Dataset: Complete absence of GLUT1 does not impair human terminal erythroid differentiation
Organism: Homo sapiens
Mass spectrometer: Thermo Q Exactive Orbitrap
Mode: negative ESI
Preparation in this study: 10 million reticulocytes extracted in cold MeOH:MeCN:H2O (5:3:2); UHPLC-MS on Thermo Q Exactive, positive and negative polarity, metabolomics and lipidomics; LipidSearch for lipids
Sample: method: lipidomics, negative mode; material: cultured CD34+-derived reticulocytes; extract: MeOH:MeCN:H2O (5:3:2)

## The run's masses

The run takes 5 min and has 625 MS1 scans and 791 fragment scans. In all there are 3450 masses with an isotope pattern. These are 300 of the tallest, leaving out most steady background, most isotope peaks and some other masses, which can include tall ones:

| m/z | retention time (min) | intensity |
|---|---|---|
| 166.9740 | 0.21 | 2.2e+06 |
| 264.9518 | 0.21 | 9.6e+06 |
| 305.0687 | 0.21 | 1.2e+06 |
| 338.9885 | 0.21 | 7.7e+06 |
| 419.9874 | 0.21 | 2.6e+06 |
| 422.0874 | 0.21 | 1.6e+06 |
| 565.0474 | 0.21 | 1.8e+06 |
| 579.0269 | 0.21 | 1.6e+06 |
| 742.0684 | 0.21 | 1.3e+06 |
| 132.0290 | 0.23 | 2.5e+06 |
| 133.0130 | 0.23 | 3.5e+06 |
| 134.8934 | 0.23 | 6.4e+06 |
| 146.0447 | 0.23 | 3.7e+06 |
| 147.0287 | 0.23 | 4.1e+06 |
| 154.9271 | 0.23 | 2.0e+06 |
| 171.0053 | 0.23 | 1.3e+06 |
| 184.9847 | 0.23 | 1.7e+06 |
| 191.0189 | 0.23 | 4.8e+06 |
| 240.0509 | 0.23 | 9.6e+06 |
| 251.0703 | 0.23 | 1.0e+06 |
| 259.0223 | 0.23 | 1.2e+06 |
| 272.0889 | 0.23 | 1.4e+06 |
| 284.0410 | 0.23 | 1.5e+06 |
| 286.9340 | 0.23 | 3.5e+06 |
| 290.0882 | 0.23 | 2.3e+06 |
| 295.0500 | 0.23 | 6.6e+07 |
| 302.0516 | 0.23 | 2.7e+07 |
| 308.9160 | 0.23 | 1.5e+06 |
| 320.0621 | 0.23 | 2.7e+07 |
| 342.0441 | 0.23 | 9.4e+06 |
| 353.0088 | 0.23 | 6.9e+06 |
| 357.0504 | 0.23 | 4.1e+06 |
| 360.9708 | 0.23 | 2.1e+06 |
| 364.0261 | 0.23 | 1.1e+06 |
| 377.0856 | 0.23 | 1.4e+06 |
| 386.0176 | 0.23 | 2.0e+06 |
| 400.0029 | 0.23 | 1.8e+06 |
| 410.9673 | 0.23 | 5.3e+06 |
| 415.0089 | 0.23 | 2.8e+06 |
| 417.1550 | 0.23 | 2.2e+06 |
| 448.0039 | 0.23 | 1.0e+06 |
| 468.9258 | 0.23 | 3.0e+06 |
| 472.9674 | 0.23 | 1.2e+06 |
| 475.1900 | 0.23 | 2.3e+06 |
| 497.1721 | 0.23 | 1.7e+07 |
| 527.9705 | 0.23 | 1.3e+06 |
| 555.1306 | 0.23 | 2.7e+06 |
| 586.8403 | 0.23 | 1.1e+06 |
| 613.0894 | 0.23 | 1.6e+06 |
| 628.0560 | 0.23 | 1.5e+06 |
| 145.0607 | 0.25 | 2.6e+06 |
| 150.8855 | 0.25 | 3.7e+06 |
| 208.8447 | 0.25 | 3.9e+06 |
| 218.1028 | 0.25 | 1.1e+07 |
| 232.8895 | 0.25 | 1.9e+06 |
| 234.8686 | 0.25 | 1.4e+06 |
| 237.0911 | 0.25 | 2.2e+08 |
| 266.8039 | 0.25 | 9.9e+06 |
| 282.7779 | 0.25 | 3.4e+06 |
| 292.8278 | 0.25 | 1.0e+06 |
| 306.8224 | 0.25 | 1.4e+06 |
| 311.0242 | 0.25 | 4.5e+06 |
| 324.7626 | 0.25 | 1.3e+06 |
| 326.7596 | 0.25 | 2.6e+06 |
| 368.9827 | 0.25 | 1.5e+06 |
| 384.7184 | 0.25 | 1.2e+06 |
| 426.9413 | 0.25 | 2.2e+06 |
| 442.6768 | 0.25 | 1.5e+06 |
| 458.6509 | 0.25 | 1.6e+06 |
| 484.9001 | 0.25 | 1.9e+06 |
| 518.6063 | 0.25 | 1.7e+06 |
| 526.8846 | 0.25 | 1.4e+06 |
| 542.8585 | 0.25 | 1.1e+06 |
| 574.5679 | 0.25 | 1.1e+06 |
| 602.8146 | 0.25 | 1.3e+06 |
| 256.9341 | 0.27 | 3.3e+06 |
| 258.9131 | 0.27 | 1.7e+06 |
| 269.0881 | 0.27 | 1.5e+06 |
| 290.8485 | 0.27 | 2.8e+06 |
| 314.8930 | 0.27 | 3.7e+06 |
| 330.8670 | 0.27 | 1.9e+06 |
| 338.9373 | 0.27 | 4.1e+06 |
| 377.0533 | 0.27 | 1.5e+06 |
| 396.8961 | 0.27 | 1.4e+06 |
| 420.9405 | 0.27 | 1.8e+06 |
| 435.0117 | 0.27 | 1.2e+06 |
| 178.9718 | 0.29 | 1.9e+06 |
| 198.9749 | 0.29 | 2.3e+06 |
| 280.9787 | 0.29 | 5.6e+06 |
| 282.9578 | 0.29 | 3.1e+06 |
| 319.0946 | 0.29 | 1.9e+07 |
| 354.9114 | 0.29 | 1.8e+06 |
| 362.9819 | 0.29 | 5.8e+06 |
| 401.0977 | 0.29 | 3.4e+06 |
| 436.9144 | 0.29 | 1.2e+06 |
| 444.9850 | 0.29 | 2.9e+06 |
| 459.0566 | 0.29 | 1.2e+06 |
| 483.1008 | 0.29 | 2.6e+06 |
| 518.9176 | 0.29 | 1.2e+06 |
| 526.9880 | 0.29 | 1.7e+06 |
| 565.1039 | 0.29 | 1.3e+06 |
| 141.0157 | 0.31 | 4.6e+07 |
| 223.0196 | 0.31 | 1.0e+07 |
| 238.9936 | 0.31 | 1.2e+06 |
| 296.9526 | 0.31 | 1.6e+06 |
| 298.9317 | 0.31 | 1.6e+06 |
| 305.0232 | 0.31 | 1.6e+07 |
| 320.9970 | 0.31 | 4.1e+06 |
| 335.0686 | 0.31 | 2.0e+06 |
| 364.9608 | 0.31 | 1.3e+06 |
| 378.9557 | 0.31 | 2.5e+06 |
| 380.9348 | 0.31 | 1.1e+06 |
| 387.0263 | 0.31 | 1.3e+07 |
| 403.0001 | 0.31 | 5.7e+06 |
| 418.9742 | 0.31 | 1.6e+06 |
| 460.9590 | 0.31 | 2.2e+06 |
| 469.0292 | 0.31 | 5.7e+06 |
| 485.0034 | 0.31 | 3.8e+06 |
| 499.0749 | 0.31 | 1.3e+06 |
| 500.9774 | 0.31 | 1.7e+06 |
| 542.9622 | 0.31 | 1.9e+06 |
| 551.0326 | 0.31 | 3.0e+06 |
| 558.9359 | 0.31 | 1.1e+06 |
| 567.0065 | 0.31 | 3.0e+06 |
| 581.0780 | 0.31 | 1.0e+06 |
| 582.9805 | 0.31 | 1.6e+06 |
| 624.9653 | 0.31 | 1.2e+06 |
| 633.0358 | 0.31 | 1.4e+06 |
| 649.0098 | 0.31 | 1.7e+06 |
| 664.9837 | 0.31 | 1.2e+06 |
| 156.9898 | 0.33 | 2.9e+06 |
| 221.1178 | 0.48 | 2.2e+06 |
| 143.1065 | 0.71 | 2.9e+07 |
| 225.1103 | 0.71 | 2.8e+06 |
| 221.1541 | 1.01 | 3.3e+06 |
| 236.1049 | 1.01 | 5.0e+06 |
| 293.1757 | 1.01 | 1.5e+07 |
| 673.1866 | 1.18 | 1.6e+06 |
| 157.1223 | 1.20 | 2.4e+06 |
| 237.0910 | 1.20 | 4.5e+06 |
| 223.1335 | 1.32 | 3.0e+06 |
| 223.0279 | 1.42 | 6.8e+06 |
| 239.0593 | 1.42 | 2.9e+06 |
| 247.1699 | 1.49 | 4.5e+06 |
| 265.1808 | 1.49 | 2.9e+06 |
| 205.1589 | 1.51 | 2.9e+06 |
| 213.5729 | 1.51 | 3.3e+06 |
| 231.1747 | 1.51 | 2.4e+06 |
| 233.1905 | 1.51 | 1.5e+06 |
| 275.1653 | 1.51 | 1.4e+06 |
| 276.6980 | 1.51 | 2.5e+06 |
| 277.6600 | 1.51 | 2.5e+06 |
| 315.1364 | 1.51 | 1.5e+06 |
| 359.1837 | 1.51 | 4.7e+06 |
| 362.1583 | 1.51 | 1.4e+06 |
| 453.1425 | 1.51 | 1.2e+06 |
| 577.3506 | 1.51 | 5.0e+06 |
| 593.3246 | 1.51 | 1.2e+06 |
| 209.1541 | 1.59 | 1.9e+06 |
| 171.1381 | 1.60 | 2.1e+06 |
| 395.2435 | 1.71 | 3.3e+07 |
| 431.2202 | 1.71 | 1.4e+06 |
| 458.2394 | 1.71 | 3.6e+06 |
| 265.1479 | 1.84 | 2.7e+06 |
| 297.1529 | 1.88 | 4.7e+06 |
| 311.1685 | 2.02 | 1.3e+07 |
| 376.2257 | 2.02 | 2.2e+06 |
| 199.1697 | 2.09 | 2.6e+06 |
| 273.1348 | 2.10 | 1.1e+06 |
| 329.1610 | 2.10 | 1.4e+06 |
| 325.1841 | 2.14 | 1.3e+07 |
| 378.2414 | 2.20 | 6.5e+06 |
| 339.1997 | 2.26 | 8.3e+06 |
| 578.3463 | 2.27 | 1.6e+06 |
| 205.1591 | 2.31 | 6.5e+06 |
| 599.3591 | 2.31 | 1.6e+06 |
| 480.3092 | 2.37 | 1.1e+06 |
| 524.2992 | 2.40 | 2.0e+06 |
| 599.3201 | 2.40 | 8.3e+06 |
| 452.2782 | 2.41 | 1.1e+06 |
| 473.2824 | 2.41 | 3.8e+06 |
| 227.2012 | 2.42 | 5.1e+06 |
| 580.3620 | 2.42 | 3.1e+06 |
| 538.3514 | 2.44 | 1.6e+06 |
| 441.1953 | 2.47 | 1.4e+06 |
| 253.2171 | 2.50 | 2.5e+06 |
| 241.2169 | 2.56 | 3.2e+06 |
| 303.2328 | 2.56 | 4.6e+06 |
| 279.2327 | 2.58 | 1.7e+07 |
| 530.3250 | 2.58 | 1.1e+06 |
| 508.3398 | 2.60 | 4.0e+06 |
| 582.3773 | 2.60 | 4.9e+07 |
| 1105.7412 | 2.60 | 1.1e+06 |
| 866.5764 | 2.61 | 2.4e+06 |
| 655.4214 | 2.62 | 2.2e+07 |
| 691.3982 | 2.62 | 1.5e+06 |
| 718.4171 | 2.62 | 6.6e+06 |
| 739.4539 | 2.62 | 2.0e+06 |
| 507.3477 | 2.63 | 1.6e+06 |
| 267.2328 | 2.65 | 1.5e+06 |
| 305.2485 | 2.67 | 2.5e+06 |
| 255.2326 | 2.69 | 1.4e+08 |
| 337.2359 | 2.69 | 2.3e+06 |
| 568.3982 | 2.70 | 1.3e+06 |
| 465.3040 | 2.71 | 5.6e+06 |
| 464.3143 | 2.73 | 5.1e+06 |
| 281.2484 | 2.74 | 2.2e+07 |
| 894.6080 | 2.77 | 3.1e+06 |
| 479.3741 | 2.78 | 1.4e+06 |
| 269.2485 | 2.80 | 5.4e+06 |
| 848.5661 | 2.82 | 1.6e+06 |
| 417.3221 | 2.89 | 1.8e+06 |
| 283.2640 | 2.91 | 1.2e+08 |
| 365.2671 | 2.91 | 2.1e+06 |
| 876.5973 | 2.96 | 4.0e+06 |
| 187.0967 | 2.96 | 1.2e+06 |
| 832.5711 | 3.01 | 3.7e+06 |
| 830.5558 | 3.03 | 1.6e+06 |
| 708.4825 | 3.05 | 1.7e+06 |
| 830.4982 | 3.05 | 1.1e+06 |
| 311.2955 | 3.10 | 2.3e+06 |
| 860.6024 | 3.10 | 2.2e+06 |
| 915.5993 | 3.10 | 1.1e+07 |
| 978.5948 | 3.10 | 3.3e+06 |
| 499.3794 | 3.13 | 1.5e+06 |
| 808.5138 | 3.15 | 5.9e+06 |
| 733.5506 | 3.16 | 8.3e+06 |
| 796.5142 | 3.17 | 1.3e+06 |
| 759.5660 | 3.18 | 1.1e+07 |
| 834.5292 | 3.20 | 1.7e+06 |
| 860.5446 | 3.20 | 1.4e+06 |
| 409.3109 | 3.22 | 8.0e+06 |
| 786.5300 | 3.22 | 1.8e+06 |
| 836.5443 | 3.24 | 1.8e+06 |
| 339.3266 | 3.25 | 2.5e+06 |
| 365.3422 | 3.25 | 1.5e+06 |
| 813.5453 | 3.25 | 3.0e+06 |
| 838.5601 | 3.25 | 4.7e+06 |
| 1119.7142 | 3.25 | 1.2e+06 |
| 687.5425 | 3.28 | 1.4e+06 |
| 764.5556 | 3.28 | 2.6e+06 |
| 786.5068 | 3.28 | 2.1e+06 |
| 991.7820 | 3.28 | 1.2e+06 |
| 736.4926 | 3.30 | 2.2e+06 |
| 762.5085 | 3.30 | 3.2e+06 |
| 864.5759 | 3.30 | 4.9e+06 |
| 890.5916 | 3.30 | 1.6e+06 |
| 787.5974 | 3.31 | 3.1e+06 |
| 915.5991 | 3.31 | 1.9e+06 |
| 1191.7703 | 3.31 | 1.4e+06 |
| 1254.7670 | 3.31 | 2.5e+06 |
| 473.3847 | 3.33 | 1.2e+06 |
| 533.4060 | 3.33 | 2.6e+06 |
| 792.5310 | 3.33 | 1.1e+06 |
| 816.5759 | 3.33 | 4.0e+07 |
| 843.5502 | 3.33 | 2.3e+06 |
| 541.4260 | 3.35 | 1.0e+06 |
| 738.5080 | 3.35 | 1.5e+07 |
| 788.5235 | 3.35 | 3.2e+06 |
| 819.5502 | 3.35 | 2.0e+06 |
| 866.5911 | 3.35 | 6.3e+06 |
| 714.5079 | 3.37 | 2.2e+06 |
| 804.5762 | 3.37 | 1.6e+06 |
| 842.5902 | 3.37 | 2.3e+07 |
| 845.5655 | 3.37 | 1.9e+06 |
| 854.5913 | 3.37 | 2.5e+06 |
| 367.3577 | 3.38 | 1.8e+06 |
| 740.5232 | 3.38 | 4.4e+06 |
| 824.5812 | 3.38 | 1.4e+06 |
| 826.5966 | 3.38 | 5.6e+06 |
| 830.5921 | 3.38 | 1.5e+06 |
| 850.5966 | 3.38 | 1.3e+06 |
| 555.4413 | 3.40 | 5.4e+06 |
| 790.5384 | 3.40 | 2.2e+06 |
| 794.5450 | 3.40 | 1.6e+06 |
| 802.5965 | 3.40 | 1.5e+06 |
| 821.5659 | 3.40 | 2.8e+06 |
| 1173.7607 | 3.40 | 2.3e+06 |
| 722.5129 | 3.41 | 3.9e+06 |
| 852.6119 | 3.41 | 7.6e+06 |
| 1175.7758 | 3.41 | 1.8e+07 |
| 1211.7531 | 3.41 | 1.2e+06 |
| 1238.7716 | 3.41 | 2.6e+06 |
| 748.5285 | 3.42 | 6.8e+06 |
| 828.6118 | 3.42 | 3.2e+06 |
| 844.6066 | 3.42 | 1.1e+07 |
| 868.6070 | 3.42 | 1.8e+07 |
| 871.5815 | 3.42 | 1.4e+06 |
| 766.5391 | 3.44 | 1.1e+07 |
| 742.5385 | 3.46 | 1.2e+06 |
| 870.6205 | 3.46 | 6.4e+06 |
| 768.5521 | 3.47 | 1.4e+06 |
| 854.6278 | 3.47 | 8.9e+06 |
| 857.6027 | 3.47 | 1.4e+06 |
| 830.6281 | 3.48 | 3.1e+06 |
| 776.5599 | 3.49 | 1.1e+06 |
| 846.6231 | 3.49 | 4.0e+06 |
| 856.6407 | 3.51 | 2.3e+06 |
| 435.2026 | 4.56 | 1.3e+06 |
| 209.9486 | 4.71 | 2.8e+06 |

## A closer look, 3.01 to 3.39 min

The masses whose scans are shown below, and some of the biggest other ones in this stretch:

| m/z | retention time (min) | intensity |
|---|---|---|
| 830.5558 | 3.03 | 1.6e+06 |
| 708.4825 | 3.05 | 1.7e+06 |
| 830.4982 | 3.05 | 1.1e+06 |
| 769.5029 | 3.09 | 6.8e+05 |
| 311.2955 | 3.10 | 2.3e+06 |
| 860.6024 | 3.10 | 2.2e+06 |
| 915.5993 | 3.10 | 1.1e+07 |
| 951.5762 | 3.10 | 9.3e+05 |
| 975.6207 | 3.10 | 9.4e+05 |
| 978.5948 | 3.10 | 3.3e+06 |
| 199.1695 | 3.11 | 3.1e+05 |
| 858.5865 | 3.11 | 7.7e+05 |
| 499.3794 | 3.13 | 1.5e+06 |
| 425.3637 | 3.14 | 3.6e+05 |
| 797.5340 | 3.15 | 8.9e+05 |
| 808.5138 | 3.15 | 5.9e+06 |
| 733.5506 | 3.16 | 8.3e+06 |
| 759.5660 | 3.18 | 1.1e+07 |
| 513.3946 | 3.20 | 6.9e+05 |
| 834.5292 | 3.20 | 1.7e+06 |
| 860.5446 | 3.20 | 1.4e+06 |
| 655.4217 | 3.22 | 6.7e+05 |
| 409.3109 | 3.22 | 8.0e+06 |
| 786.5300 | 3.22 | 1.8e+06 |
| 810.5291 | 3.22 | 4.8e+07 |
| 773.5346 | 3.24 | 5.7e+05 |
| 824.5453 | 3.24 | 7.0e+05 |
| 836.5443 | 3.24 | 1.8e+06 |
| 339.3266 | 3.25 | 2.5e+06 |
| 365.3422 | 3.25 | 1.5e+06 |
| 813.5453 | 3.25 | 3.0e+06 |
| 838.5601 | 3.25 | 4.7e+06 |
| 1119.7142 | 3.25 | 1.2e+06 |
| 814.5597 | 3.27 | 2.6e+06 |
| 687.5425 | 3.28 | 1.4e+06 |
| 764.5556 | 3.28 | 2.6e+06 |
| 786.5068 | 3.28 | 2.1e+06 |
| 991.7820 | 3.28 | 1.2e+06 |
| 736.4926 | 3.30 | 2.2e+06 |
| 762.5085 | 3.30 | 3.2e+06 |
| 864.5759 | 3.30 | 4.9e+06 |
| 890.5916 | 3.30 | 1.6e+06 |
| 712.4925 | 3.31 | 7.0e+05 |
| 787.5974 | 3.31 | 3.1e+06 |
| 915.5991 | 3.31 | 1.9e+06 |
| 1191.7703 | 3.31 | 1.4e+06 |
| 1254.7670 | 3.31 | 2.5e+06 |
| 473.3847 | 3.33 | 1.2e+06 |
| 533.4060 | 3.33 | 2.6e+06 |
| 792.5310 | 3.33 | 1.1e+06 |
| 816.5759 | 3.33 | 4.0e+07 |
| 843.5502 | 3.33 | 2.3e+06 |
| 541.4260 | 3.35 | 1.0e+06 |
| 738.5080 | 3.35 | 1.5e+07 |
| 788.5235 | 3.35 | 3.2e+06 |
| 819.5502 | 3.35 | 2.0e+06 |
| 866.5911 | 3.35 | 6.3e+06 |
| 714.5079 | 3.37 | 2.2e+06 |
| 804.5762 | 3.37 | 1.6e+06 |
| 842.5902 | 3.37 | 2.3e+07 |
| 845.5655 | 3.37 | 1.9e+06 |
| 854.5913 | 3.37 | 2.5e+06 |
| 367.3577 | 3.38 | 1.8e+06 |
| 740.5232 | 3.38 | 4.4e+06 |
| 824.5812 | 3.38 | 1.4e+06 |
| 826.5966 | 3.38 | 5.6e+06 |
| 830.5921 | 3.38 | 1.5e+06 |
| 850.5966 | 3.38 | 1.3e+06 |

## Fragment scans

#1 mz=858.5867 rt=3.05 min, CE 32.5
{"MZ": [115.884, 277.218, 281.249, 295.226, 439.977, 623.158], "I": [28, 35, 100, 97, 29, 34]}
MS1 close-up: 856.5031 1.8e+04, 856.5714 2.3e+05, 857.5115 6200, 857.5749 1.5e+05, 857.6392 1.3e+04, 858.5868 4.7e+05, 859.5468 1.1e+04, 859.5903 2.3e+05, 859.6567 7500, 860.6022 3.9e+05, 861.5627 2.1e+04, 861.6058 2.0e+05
Tentative composition C46H85NO11P-.

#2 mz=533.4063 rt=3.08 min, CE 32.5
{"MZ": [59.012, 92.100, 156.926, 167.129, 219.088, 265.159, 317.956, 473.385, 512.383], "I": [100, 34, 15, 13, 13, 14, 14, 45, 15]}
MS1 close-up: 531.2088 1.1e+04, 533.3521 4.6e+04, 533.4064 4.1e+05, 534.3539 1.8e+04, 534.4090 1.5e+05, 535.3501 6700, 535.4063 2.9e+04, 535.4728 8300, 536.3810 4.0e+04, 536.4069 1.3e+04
Neutral losses: C2H4O2 to 473.385.

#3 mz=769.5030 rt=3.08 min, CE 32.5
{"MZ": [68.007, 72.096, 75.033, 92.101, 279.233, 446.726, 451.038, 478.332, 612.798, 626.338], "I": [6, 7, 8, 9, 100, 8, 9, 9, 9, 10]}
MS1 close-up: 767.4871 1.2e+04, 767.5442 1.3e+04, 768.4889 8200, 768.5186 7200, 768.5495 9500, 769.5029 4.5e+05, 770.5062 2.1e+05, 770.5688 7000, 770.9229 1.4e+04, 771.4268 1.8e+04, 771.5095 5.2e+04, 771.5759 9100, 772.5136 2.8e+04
Ion C42H74O10P-, likely [M-H]- of C42H75O10P; structure open. Likely class: Glycerophospholipids.

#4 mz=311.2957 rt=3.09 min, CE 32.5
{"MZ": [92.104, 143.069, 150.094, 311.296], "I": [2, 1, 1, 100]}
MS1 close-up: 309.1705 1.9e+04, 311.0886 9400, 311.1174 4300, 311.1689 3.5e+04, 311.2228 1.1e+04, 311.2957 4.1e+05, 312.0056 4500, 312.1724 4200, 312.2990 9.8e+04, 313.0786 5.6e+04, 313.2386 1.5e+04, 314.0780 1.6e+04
Tentative composition C20H39O2-.

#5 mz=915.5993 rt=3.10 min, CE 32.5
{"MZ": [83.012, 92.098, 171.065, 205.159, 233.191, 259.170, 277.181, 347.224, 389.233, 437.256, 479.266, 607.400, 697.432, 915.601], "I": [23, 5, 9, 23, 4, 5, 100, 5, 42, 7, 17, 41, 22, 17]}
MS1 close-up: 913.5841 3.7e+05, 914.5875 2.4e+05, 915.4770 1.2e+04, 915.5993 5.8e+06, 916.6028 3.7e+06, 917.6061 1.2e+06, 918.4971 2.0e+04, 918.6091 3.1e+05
The ion is C56H83O10-.

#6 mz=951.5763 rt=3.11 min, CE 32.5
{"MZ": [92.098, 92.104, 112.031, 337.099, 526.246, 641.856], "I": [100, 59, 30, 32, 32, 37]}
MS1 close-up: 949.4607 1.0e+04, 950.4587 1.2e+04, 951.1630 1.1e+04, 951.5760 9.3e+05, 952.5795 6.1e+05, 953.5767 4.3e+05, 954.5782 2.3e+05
Comes out with scan 5, and the two masses fit one molecule, C56H84O10, as [M-H]- there and [M+Cl]- here. So this ion is probably C56H84ClO10-.

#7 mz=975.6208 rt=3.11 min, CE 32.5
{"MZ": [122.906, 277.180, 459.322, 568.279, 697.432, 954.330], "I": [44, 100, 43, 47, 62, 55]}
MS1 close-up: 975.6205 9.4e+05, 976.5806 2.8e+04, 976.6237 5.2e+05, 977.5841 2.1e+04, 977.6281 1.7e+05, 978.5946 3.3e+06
Comes out with scan 5, and together they fit one molecule, C56H84O10, as [M-H]- there and [M+CH3COO]- here. That would make the ion C58H87O12-.

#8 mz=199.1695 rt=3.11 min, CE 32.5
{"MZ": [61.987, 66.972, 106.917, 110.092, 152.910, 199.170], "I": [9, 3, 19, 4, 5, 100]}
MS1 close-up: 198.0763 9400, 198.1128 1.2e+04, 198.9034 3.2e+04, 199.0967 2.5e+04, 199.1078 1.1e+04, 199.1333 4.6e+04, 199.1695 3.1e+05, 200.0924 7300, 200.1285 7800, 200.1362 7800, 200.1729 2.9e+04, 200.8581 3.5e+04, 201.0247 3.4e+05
Tentative composition C12H23O2-.

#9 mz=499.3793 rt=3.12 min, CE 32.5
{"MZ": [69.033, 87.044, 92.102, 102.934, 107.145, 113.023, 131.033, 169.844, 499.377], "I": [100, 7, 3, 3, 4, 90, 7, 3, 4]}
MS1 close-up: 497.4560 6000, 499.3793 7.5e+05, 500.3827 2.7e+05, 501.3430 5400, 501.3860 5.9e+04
The ion is C32H51O4-.

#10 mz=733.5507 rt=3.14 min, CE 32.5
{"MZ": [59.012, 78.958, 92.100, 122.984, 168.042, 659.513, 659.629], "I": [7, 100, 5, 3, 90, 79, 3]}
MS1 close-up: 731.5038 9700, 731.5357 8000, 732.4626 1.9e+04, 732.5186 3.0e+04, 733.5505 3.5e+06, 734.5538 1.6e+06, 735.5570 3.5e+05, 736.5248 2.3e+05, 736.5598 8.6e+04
The ion is C39H78N2O8P-.

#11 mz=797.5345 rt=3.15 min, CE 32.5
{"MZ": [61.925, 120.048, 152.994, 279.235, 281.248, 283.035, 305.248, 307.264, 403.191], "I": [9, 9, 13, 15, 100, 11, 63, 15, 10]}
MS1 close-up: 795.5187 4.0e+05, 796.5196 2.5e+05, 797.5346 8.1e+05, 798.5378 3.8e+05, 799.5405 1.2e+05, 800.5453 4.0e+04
phosphatidylglycerol (or its isomer BMP); PG 18:1_20:3; C44H79O10P; [M-H]-. Double-bond positions are not determined.

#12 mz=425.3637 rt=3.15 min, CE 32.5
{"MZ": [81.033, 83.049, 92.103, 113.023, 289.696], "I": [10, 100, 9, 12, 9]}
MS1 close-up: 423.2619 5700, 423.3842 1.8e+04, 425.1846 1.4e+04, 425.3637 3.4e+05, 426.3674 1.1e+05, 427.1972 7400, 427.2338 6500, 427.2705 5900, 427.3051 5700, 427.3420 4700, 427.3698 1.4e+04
Tentative composition C26H49O4-. Much of the strong signal is not assigned to this ion.

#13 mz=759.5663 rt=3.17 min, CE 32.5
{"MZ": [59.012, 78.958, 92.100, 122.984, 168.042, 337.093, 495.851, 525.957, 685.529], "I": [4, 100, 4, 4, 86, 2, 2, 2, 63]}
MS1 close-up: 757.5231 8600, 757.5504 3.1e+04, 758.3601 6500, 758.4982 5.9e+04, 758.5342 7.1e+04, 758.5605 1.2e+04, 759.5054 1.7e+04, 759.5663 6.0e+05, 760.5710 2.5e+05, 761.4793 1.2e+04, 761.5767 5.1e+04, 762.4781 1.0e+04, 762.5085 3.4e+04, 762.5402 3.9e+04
The ion is C41H80N2O8P-.

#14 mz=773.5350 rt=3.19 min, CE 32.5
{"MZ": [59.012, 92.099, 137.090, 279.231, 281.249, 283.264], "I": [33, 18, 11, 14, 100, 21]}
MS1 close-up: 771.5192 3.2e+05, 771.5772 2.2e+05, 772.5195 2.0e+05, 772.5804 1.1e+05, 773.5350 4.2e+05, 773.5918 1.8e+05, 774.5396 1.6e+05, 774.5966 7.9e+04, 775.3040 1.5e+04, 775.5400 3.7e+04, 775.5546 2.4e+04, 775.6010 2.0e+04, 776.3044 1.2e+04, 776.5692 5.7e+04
Tentative composition C42H78O10P-.

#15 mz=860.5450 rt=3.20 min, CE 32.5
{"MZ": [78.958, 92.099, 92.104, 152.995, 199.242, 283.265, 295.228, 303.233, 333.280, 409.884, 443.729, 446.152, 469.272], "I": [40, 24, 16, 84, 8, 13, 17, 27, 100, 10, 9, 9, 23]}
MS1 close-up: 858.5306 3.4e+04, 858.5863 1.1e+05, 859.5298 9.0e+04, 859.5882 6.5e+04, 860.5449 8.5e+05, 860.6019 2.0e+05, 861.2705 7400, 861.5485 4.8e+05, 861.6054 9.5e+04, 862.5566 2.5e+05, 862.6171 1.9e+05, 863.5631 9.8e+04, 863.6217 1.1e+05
Ion C48H79NO10P-, likely [M-H]- of C48H80NO10P; structure open. Likely class: Glycerophospholipids.

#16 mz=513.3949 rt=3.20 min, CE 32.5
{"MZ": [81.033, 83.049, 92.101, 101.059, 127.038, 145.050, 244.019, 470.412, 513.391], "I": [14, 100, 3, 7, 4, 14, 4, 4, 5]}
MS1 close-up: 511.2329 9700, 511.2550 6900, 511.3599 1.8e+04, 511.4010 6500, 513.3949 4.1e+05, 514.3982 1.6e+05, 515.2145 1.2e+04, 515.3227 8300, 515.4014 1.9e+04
Ion C33H53O4-, likely [M-H]- of C33H54O4; structure open.

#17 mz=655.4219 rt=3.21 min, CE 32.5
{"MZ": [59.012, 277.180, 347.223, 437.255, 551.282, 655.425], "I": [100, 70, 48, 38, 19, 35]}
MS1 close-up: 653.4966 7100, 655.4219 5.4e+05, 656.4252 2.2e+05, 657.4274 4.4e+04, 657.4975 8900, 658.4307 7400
Candidate ion formulas, none certain: C40H55N4O4- 0.15.

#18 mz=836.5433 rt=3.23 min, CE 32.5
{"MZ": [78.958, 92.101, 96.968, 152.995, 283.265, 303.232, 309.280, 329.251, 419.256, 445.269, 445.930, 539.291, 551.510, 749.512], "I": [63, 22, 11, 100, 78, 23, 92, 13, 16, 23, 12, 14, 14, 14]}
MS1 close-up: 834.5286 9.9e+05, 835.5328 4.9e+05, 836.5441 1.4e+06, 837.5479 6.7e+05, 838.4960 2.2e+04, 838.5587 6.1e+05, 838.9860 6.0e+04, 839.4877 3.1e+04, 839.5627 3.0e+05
The fragments point to phosphatidylserine: PS 20:1_20:4, C46H80NO10P, [M-H]-.

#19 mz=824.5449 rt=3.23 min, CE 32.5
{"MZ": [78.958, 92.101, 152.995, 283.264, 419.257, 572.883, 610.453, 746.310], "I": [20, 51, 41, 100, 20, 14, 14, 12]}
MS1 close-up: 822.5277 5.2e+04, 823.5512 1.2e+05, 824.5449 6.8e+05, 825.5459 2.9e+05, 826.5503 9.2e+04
The ion is C45H79NO10P-.

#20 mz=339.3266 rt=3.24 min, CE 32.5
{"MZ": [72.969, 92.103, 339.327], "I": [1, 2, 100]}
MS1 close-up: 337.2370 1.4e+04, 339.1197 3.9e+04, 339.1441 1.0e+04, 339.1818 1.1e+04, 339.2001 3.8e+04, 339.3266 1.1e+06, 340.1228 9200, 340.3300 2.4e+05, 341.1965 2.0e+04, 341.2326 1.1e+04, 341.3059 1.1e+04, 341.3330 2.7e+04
The ion is C22H43O2-. This scan alone may not settle the call.

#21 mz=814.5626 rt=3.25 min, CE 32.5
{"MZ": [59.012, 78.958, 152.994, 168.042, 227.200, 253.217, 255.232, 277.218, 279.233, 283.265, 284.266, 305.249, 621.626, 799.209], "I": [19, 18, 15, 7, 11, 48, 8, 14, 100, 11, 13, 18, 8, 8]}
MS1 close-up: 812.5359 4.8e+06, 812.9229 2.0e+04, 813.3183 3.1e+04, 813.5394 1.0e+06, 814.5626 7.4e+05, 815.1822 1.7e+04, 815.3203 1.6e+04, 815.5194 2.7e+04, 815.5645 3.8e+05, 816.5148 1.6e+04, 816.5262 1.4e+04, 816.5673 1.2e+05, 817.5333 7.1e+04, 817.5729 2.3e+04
Probably PC 34:3, C42H78NO8P, as [M+CH3COO]-.

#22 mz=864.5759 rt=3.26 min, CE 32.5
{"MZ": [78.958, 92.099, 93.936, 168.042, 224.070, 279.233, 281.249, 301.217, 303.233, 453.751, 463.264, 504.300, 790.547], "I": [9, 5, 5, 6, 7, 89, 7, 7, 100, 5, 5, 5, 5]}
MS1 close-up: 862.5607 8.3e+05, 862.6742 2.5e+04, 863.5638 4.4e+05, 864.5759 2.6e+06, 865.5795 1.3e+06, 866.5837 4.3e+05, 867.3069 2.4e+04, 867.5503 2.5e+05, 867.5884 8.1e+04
Ion C48H83NO10P-, likely [M+CH3COO]- of C46H80NO8P; structure open. Likely class: Glycerophospholipids.

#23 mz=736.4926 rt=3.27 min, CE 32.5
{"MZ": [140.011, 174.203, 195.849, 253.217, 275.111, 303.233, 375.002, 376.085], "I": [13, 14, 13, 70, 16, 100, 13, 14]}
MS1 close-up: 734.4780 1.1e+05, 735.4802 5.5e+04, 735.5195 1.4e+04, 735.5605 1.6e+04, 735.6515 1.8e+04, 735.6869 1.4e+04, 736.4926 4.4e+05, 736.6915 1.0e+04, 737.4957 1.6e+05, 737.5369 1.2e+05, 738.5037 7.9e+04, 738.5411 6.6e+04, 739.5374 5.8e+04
phosphatidylethanolamine; PE 16:1_20:4; C41H72NO8P; [M-H]-. Chain lengths come from the fragments; sn-positions and double-bond positions are open.

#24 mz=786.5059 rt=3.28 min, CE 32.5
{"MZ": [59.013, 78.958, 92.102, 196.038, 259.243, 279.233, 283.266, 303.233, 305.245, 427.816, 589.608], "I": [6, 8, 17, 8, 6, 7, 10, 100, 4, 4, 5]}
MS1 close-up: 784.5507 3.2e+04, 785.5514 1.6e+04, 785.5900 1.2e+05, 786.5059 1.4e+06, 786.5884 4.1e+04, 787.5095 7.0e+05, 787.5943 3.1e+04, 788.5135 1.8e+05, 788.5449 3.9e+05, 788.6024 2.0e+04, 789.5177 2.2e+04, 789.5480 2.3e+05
The ion is C43H74NNaO8P-. Another ion of the same compound would help confirm this.

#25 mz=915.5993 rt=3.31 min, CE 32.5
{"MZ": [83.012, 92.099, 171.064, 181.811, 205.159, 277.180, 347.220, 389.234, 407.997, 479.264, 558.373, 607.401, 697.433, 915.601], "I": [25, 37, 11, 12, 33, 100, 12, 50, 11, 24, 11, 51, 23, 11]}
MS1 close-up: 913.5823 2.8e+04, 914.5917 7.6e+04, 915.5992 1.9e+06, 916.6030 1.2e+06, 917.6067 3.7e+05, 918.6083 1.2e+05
The ion is C56H83O10-. This scan alone may not settle the call.

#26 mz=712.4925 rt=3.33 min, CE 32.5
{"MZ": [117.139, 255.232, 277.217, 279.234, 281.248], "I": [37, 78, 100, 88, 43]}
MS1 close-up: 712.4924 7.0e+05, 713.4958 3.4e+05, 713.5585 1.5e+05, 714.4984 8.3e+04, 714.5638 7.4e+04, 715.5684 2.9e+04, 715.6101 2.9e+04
Ion C39H71NO8P-, likely [M-H]- of C39H72NO8P; structure open. Likely class: Glycerophospholipids.

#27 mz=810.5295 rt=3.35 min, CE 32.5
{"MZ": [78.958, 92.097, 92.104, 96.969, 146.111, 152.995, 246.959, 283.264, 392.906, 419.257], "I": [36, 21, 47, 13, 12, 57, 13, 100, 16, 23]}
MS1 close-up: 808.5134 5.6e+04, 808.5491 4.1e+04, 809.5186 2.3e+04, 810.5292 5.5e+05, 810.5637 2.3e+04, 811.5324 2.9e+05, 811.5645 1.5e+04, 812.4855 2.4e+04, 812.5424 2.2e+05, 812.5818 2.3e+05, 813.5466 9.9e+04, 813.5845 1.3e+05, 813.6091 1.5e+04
The ion is C44H77NO10P-. Likely class: Glycerophospholipids.

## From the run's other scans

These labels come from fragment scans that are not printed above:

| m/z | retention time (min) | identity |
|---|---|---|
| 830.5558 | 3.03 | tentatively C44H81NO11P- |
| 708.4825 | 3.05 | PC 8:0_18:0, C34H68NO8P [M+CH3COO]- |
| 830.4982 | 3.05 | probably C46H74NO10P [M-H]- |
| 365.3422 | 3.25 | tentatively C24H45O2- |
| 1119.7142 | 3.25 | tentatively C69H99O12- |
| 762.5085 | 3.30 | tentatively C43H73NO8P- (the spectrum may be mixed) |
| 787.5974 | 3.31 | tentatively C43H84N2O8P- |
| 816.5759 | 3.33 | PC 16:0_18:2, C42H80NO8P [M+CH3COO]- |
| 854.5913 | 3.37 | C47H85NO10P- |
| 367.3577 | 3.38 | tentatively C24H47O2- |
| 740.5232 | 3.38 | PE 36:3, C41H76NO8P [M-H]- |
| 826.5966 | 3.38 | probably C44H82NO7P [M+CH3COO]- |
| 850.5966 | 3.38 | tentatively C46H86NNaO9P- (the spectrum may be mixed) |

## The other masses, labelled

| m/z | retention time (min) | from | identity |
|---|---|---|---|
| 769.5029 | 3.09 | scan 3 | probably C42H75O10P [M-H]- |
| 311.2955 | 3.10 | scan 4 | tentatively C20H39O2- |
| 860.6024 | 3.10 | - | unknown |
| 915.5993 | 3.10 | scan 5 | probably C56H83O10-, which with 975.6207, 951.5762 and 978.5948 fits [M-H]- of C56H84O10 |
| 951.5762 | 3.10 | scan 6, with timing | probably [M+Cl]- of the molecule that gives 915.5993 (C56H84O10) |
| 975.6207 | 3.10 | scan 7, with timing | probably [M+CH3COO]- of the molecule that gives 915.5993 (C56H84O10) |
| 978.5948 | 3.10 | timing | probably [M+NO3]- of the molecule that gives 915.5993 (C56H84O10) |
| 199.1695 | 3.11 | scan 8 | tentatively C12H23O2- |
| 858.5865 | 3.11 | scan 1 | tentatively C46H85NO11P- |
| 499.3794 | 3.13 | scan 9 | probably C32H51O4- |
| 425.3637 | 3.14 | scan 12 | tentatively C26H49O4- (the spectrum may be mixed) |
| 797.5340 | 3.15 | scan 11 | PG 18:1_20:3 or its isomer BMP, C44H79O10P [M-H]- |
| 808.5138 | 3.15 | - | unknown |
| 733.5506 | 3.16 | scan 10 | probably C39H78N2O8P- |
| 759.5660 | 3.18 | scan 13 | probably C41H80N2O8P- |
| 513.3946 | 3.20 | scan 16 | probably C33H54O4 [M-H]- |
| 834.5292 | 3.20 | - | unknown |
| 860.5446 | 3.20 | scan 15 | probably C48H80NO10P [M-H]- |
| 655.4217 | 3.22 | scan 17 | unknown |
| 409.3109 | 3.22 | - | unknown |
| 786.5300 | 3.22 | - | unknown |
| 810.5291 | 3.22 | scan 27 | C44H77NO10P- |
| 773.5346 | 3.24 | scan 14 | tentatively C42H78O10P- |
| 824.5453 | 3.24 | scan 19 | probably C45H79NO10P- |
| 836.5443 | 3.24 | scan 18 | PS 20:1_20:4, C46H80NO10P [M-H]- |
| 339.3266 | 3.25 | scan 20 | probably C22H43O2- |
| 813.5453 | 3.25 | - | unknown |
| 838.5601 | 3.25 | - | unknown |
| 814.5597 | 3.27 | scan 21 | likely PC 34:3, C42H78NO8P [M+CH3COO]- |
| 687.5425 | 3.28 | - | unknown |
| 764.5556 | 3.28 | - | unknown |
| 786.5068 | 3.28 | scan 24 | probably C43H74NNaO8P- |
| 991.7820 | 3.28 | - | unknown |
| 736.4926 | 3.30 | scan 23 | PE 16:1_20:4, C41H72NO8P [M-H]- |
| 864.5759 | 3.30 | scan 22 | probably C46H80NO8P [M+CH3COO]- |
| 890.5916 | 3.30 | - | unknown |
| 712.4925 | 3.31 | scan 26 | probably C39H72NO8P [M-H]- |
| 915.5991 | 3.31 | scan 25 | probably C56H83O10- |
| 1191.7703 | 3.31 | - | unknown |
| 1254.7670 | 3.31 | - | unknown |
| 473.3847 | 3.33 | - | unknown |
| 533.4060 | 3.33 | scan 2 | unknown |
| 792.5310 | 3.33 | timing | probably [M+Cl]- of the molecule that gives 816.5759 (PC 16:0_18:2) |
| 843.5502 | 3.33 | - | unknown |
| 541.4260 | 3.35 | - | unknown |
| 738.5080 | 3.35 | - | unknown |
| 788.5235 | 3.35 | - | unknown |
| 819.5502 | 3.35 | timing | probably [M+NO3]- of the molecule that gives 816.5759 (PC 16:0_18:2) |
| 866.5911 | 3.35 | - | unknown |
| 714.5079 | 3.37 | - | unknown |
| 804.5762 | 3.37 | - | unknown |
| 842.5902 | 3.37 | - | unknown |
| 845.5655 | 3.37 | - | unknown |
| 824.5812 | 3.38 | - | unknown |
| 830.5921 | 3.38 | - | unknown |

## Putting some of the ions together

- At 3.10 min, 4 masses probably come from one molecule, C56H84O10: 915.5993 [M-H]-, 975.6207 [M+CH3COO]-, 951.5762 [M+Cl]- and 978.5948 [M+NO3]-.
- At 3.33 min, 3 masses probably come from one molecule, PC 16:0_18:2 (C42H80NO8P): 816.5759 [M+CH3COO]-, 792.5310 [M+Cl]- and 819.5502 [M+NO3]-.